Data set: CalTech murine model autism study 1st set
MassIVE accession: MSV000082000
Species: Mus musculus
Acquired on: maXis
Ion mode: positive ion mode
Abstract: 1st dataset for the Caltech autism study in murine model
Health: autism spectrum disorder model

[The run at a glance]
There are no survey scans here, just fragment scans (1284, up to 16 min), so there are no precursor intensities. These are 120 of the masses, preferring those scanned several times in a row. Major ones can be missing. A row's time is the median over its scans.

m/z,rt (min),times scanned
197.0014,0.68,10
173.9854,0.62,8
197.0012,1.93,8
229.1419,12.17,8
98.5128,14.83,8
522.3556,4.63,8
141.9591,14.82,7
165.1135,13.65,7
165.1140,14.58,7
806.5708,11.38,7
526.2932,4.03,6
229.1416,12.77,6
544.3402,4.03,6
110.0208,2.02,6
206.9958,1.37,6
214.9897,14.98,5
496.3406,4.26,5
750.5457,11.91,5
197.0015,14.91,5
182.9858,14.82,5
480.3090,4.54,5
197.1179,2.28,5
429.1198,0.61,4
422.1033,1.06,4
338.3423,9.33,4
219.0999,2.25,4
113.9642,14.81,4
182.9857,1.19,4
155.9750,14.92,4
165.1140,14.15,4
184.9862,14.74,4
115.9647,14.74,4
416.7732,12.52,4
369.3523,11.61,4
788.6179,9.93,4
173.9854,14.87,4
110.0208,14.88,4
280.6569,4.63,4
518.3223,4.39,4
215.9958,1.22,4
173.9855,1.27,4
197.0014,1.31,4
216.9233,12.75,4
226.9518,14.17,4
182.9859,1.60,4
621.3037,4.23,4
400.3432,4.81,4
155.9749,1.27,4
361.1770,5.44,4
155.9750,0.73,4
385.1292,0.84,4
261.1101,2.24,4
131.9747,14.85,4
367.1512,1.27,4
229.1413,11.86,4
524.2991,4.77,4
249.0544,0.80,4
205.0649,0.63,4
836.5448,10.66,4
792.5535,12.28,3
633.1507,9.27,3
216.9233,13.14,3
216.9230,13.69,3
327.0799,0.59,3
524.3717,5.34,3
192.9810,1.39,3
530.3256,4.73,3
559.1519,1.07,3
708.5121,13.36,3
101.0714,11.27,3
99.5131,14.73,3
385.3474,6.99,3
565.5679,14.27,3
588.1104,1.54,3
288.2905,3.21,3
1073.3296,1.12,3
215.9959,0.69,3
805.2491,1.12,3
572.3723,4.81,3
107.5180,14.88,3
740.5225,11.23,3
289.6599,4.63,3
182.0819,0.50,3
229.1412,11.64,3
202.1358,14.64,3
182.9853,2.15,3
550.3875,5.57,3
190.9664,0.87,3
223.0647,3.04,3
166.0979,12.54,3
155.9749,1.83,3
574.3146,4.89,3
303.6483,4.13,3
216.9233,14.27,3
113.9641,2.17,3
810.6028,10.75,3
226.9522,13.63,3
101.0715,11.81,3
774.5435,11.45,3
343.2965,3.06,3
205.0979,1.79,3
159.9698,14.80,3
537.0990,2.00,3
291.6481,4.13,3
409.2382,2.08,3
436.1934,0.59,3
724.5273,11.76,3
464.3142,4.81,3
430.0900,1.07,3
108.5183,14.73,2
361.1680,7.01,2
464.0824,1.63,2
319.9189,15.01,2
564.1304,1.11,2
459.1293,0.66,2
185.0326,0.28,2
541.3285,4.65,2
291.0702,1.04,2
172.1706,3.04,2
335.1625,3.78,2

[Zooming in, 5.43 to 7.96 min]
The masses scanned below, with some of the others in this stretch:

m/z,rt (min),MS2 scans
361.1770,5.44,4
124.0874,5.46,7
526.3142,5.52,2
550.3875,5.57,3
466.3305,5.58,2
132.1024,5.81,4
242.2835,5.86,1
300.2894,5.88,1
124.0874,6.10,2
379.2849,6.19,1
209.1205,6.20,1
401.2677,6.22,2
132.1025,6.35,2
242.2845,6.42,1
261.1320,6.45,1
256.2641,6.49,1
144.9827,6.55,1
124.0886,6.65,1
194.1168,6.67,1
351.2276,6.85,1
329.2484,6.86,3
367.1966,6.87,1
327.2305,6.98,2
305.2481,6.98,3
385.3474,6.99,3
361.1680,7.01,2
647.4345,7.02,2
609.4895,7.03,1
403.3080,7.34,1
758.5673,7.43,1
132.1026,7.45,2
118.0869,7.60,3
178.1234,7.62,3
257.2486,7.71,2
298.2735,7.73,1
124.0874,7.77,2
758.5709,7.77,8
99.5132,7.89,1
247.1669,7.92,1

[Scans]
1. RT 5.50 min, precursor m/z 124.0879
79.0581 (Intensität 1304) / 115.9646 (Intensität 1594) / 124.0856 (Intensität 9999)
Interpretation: Ion formula C6H10N3+; adduct and structure open. This scan alone may not settle the call.

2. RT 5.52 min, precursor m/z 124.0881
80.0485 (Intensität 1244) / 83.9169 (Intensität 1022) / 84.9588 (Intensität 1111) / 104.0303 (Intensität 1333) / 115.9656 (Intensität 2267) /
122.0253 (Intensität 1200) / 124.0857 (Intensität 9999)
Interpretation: Ion formula C6H10N3+; adduct and structure open. This scan alone may not settle the call.

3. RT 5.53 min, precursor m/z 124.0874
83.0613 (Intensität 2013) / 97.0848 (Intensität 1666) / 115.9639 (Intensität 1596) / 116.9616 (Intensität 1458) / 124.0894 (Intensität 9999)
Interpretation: Best ion formula, uncertain: C6H10N3+.

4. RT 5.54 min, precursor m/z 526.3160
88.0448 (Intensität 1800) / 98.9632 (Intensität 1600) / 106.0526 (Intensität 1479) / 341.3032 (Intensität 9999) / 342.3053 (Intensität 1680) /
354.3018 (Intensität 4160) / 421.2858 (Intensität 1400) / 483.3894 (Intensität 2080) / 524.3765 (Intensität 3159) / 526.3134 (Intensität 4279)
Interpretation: Tentatively the lipid LPS 18:0 (C24H48NO9P, [M+H]+).
Assigned peaks: 341.3032 C21H41O3+ | 354.3018 C21H40NO3+ | 526.3134 C24H49NO9P+ (precursor)

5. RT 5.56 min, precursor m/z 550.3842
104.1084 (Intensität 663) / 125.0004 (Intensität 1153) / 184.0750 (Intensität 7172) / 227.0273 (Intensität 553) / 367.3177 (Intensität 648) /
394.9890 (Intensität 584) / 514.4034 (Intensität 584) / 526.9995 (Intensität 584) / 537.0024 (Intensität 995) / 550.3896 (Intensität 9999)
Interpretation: C28H57NO7P+; most likely C28H56NO7P as [M+H]+. No structure assigned. Likely class: Glycerophospholipids.
Assigned peaks: 125.0004 C2H6O4P+ | 184.0750 C12H10NO+ | 367.3177 C23H43O3+ | 550.3896 C28H57NO7P+ (precursor)

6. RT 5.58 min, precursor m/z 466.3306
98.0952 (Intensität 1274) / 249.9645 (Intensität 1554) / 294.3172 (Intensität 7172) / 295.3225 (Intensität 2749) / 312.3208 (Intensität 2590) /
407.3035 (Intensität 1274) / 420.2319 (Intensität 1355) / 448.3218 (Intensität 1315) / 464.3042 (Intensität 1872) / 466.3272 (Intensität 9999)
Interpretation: Tentatively the lipid LPE O-18:1 (C23H48NO6P, [M+H]+).

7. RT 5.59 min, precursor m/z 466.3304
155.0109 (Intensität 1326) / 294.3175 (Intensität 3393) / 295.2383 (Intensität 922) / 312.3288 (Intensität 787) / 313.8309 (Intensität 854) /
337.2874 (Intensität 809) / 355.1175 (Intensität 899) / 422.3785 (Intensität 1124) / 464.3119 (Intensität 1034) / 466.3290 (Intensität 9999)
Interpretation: Best ion formula, uncertain: C23H49NO6P+.

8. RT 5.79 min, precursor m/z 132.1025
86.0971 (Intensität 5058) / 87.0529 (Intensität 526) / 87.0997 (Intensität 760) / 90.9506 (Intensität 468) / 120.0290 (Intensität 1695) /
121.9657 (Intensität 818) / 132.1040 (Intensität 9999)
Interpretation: Mass differences fit CH2O2 to 86.0971. Low-mass fragments fit 86.0971 C5H12N+. Often a marker: 86.0971 (leucine or isoleucine immonium); isomers are possible.

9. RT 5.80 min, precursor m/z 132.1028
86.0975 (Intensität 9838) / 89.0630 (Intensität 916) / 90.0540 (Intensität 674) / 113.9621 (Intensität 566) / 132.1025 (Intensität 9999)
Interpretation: C6H14NO2+; most likely C6H13NO2 as [M+H]+. No structure assigned. Likely class: Carboxylic acids and derivatives.
Assigned peaks: 86.0975 C5H12N+ loss of CH2O2 | 90.0540 C3H8NO2+ loss of C3H6 | 132.1025 C6H14NO2+ (precursor)
Possible structures for C6H13NO2 [M+H]+ (probability): Leucine, CC(C)CC(N)C(=O)O (0.25) | 2-(propylamino)propanoic acid, CCCNC(C)C(=O)O (0.04) | 2-(propan-2-ylamino)propanoic acid, CC(C)NC(C)C(=O)O (0.04) | something else (0.67)

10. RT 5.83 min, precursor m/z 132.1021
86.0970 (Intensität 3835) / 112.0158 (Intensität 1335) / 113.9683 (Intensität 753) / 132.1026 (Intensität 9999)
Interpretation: C6H14NO2+; most likely C6H13NO2 as [M+H]+. No structure assigned. Likely class: Carboxylic acids and derivatives.
Assigned peaks: 86.0970 C5H12N+ loss of CH2O2 | 132.1026 C6H14NO2+ (precursor)

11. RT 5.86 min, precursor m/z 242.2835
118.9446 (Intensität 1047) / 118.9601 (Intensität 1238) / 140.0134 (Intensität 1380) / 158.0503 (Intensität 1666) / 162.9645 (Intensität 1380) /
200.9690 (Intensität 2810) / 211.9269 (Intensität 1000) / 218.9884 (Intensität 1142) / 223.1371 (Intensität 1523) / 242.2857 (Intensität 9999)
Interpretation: Best ion formula, uncertain: C16H36N+. This scan alone may not settle the call. Some main peaks are unassigned, so the spectrum may be mixed.

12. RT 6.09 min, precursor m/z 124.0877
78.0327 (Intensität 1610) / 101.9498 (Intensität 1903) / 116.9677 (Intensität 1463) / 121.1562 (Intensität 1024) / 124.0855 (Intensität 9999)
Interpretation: Best ion formula, uncertain: C6H10N3+. This scan alone may not settle the call.

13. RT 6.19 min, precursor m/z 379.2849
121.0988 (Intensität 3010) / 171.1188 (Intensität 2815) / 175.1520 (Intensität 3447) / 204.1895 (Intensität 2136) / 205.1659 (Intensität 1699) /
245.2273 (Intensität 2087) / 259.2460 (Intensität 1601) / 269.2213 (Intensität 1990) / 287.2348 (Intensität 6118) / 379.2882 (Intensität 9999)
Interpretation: No confident match or formula.

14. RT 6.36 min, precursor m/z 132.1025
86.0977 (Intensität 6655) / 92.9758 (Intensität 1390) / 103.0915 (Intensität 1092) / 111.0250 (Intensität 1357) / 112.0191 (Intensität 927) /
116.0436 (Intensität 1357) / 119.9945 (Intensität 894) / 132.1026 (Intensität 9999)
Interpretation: C6H14NO2+; most likely C6H13NO2 as [M+H]+. No structure assigned.

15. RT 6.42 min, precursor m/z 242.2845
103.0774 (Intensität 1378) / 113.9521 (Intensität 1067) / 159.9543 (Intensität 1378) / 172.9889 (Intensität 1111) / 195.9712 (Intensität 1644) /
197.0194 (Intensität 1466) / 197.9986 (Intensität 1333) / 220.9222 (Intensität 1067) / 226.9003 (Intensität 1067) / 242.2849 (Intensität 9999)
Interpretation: Best ion formula, uncertain: C16H36N+. This scan alone may not settle the call. Some main peaks are unassigned, so the spectrum may be mixed.

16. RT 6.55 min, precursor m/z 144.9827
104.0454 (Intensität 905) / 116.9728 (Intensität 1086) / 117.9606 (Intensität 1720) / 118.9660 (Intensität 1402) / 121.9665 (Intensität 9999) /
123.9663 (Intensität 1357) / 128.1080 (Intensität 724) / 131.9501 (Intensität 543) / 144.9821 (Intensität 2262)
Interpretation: Reads as inorganic or metal-containing ion.

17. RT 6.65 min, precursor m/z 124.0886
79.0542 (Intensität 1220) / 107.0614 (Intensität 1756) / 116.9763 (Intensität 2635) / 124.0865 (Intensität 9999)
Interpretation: Best ion formula, uncertain: C6H10N3+. This scan alone may not settle the call.

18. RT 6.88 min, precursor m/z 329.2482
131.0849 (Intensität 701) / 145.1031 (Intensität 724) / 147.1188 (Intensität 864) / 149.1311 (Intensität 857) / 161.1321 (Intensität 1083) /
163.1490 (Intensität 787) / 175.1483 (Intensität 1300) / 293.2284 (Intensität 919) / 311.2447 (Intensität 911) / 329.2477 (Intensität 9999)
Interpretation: Best ion formula, uncertain: C22H33O2+.

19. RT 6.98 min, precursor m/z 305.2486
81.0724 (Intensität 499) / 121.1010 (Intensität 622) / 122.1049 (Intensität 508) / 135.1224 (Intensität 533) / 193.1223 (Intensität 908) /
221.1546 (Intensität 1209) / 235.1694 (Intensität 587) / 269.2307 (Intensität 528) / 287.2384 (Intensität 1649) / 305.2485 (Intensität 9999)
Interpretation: Likely the lipid FA 20:4 (C20H32O2, [M+H]+).
Assigned peaks: 121.1010 C9H13+ | 193.1223 C12H17O2+ | 221.1546 C14H21O2+ loss of C6H12 | 235.1694 C15H23O2+ loss of C5H10 | 287.2384 C20H31O+ loss of H2O | 305.2485 C20H33O2+ (precursor)

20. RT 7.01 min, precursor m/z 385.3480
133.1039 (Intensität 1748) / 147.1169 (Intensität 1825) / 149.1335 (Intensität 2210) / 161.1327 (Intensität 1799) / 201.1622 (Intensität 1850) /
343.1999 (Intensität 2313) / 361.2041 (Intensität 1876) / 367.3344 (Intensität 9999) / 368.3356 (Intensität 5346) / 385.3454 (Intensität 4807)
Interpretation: Ion formula C27H45O+; adduct and structure open. Likely class: Steroids and steroid derivatives.
Assigned peaks: 147.1169 C11H15+ | 149.1335 C11H17+ | 161.1327 C12H17+ | 201.1622 C15H21+ | 367.3344 C27H43+ loss of H2O | 385.3454 C27H45O+ (precursor)

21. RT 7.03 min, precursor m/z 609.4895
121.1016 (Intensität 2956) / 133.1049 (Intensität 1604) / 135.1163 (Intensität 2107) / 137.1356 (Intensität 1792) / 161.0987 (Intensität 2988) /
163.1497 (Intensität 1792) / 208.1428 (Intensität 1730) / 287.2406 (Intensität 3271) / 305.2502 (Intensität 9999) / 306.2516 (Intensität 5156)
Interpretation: Elutes with scan 19, and the two masses fit one molecule, C20H32O2, as [M+H]+ there and [2M+H]+ here. That would make the ion C40H65O4+.

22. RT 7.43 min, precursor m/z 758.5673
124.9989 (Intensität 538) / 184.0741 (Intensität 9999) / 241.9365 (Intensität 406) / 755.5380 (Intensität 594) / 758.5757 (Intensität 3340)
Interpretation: Likely the lipid PC 34:2 (C42H80NO8P, [M+H]+).
Assigned peaks: 124.9989 C2H6O4P+

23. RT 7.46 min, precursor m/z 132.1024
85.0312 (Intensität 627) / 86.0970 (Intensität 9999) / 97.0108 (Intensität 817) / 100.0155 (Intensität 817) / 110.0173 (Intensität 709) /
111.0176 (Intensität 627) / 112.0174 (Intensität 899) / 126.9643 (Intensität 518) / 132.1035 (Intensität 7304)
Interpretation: Formula candidates: C6H14NO2+ 0.35. Mass differences fit CH2O2 to 86.0970. Low-mass fragments fit 86.0970 C5H12N+. Often a marker: 86.0970 (leucine or isoleucine immonium); isomers are possible.

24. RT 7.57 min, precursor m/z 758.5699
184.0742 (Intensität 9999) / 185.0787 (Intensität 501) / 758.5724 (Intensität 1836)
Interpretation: Lipid: PC 34:2 (C42H80NO8P, [M+H]+). Only the total of carbons and double bonds is known.

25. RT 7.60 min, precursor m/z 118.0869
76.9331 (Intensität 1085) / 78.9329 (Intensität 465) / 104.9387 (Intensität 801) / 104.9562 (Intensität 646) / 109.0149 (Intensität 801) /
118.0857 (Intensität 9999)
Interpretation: Best ion formula, uncertain: C5H12NO2+.

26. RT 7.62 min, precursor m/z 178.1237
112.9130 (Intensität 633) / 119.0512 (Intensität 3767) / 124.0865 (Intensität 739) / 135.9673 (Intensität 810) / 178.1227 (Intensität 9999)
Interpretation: Ion formula C11H16NO+; adduct and structure open. This scan alone may not settle the call.

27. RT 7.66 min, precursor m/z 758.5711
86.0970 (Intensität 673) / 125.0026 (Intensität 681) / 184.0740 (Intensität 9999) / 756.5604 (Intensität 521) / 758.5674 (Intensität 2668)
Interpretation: PC 34:2, C42H80NO8P, [M+H]+; phosphatidylcholine by its class-specific fragments.
Assigned peaks: 86.0970 C5H12N+

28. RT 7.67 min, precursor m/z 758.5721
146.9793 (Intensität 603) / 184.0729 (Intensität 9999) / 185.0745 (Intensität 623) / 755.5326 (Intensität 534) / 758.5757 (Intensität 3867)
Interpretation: C42H81NO8P+; most likely C42H80NO8P as [M+H]+. No structure assigned. Likely class: Glycerophospholipids.
Assigned peaks: 184.0729 C5H15NO4P+

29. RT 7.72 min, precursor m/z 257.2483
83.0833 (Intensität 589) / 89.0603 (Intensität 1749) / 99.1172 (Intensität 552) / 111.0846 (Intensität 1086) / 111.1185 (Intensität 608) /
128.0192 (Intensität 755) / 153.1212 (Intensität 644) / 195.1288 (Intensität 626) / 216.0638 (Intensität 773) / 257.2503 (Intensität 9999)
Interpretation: Low-mass fragments fit 99.1172 C7H15+, 89.0603 C4H9O2+. Often a marker: 89.0603 (polyethylene glycol unit); isomers are possible.

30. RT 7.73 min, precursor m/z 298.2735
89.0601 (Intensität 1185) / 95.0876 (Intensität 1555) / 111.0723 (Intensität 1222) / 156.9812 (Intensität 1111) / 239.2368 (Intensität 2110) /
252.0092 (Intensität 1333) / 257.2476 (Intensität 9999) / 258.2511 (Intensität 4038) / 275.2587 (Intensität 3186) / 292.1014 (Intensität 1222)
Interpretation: Ion formula C18H36NO2+; adduct and structure open. This scan alone may not settle the call.

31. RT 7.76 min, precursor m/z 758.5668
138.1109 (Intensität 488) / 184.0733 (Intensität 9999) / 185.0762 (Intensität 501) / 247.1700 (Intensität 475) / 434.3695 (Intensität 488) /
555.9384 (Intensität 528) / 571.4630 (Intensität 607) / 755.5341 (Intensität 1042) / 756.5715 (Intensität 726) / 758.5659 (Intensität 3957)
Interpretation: C42H81NO8P+; most likely C42H80NO8P as [M+H]+. No structure assigned. Likely class: Glycerophospholipids.
Assigned peaks: 247.1700 C16H23O2+ | 758.5659 C42H81NO8P+ (precursor)

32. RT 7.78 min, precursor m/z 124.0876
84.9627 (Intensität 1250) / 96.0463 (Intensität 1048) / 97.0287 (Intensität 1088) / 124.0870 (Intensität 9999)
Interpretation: Best ion formula, uncertain: C6H10N3+.

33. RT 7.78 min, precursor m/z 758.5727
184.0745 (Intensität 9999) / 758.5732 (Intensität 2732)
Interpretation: [M+H]+ of PC 34:2, C42H80NO8P (rule-based lipid annotation).

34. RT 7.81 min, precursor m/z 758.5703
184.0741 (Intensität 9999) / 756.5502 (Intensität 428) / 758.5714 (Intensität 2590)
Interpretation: Fragments are those of a phosphatidylcholine. Mass fits PC 34:2, C42H80NO8P, as [M+H]+.

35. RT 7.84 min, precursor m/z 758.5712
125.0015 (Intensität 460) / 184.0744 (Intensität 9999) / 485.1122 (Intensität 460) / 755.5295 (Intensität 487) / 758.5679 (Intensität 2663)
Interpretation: C42H81NO8P+; most likely C42H80NO8P as [M+H]+. No structure assigned. Likely class: Glycerophospholipids.

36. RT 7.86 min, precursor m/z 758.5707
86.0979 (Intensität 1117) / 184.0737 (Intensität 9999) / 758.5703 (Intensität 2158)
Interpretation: Fragments are those of a phosphatidylcholine. Mass fits PC 34:2, C42H80NO8P, as [M+H]+. Only the total of carbons and double bonds is known.

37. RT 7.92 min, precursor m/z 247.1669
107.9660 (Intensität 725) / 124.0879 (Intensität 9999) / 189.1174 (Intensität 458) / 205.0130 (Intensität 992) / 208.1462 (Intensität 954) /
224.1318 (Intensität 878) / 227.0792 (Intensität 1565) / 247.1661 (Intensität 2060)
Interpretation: Best ion formula, uncertain: C12H19N6+. This scan alone may not settle the call.
Assigned peaks: 124.0879 C6H10N3+ | 247.1661 C12H19N6+ (precursor)

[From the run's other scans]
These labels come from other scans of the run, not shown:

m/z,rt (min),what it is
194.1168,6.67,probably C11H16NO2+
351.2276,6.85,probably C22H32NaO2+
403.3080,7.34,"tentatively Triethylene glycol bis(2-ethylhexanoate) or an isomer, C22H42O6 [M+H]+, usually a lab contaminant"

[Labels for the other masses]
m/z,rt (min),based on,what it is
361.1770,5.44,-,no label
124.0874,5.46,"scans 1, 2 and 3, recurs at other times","probably C6H10N3+ (perhaps background, or a peak's tail)"
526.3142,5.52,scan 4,"tentatively LPS 18:0, C24H48NO9P [M+H]+"
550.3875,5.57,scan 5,probably C28H56NO7P [M+H]+
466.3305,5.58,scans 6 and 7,"tentatively LPE O-18:1, C23H48NO6P [M+H]+"
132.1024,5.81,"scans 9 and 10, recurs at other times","probably C6H13NO2 [M+H]+ (perhaps background, or a peak's tail)"
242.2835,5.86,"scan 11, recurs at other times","tentatively C16H36N+ (the spectrum may be mixed) (perhaps background, or a peak's tail)"
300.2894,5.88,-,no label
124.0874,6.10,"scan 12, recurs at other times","tentatively C6H10N3+ (perhaps background, or a peak's tail)"
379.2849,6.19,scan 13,no label
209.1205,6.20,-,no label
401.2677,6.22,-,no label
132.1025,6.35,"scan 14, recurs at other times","probably C6H13NO2 [M+H]+ (perhaps background, or a peak's tail)"
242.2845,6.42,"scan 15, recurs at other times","tentatively C16H36N+ (the spectrum may be mixed) (perhaps background, or a peak's tail)"
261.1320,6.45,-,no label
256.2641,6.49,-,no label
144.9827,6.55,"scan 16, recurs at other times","probably an inorganic or metal-containing ion (perhaps background, or a peak's tail)"
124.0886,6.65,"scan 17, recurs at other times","tentatively C6H10N3+ (perhaps background, or a peak's tail)"
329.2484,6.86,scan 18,tentatively C22H33O2+
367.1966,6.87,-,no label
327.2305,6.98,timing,probably [M+Na]+ of the molecule that gives 305.2481 (likely FA 20:4)
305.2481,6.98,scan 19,"likely FA 20:4, C20H32O2 [M+H]+"
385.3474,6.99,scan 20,C27H45O+
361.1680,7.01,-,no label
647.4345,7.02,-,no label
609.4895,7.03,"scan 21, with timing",probably [2M+H]+ of the molecule that gives 305.2481 (likely FA 20:4)
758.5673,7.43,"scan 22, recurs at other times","likely PC 34:2, C42H80NO8P [M+H]+ (perhaps background, or a peak's tail)"
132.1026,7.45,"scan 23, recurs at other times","no label (perhaps background, or a peak's tail)"
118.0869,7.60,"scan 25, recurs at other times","tentatively C5H12NO2+ (perhaps background, or a peak's tail)"
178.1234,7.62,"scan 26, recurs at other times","probably C11H16NO+ (perhaps background, or a peak's tail)"
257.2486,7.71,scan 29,no label
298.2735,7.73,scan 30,probably C18H36NO2+
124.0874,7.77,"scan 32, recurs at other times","tentatively C6H10N3+ (perhaps background, or a peak's tail)"
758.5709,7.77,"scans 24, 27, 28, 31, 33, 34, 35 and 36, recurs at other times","PC 34:2, C42H80NO8P [M+H]+ (perhaps background, or a peak's tail)"
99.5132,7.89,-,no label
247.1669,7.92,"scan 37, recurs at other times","tentatively C12H19N6+ (perhaps background, or a peak's tail)"

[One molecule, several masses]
- At 6.98 min, 3 masses probably come from one molecule, likely FA 20:4 (C20H32O2): 305.2481 [M+H]+, 327.2305 [M+Na]+ and 609.4895 [2M+H]+.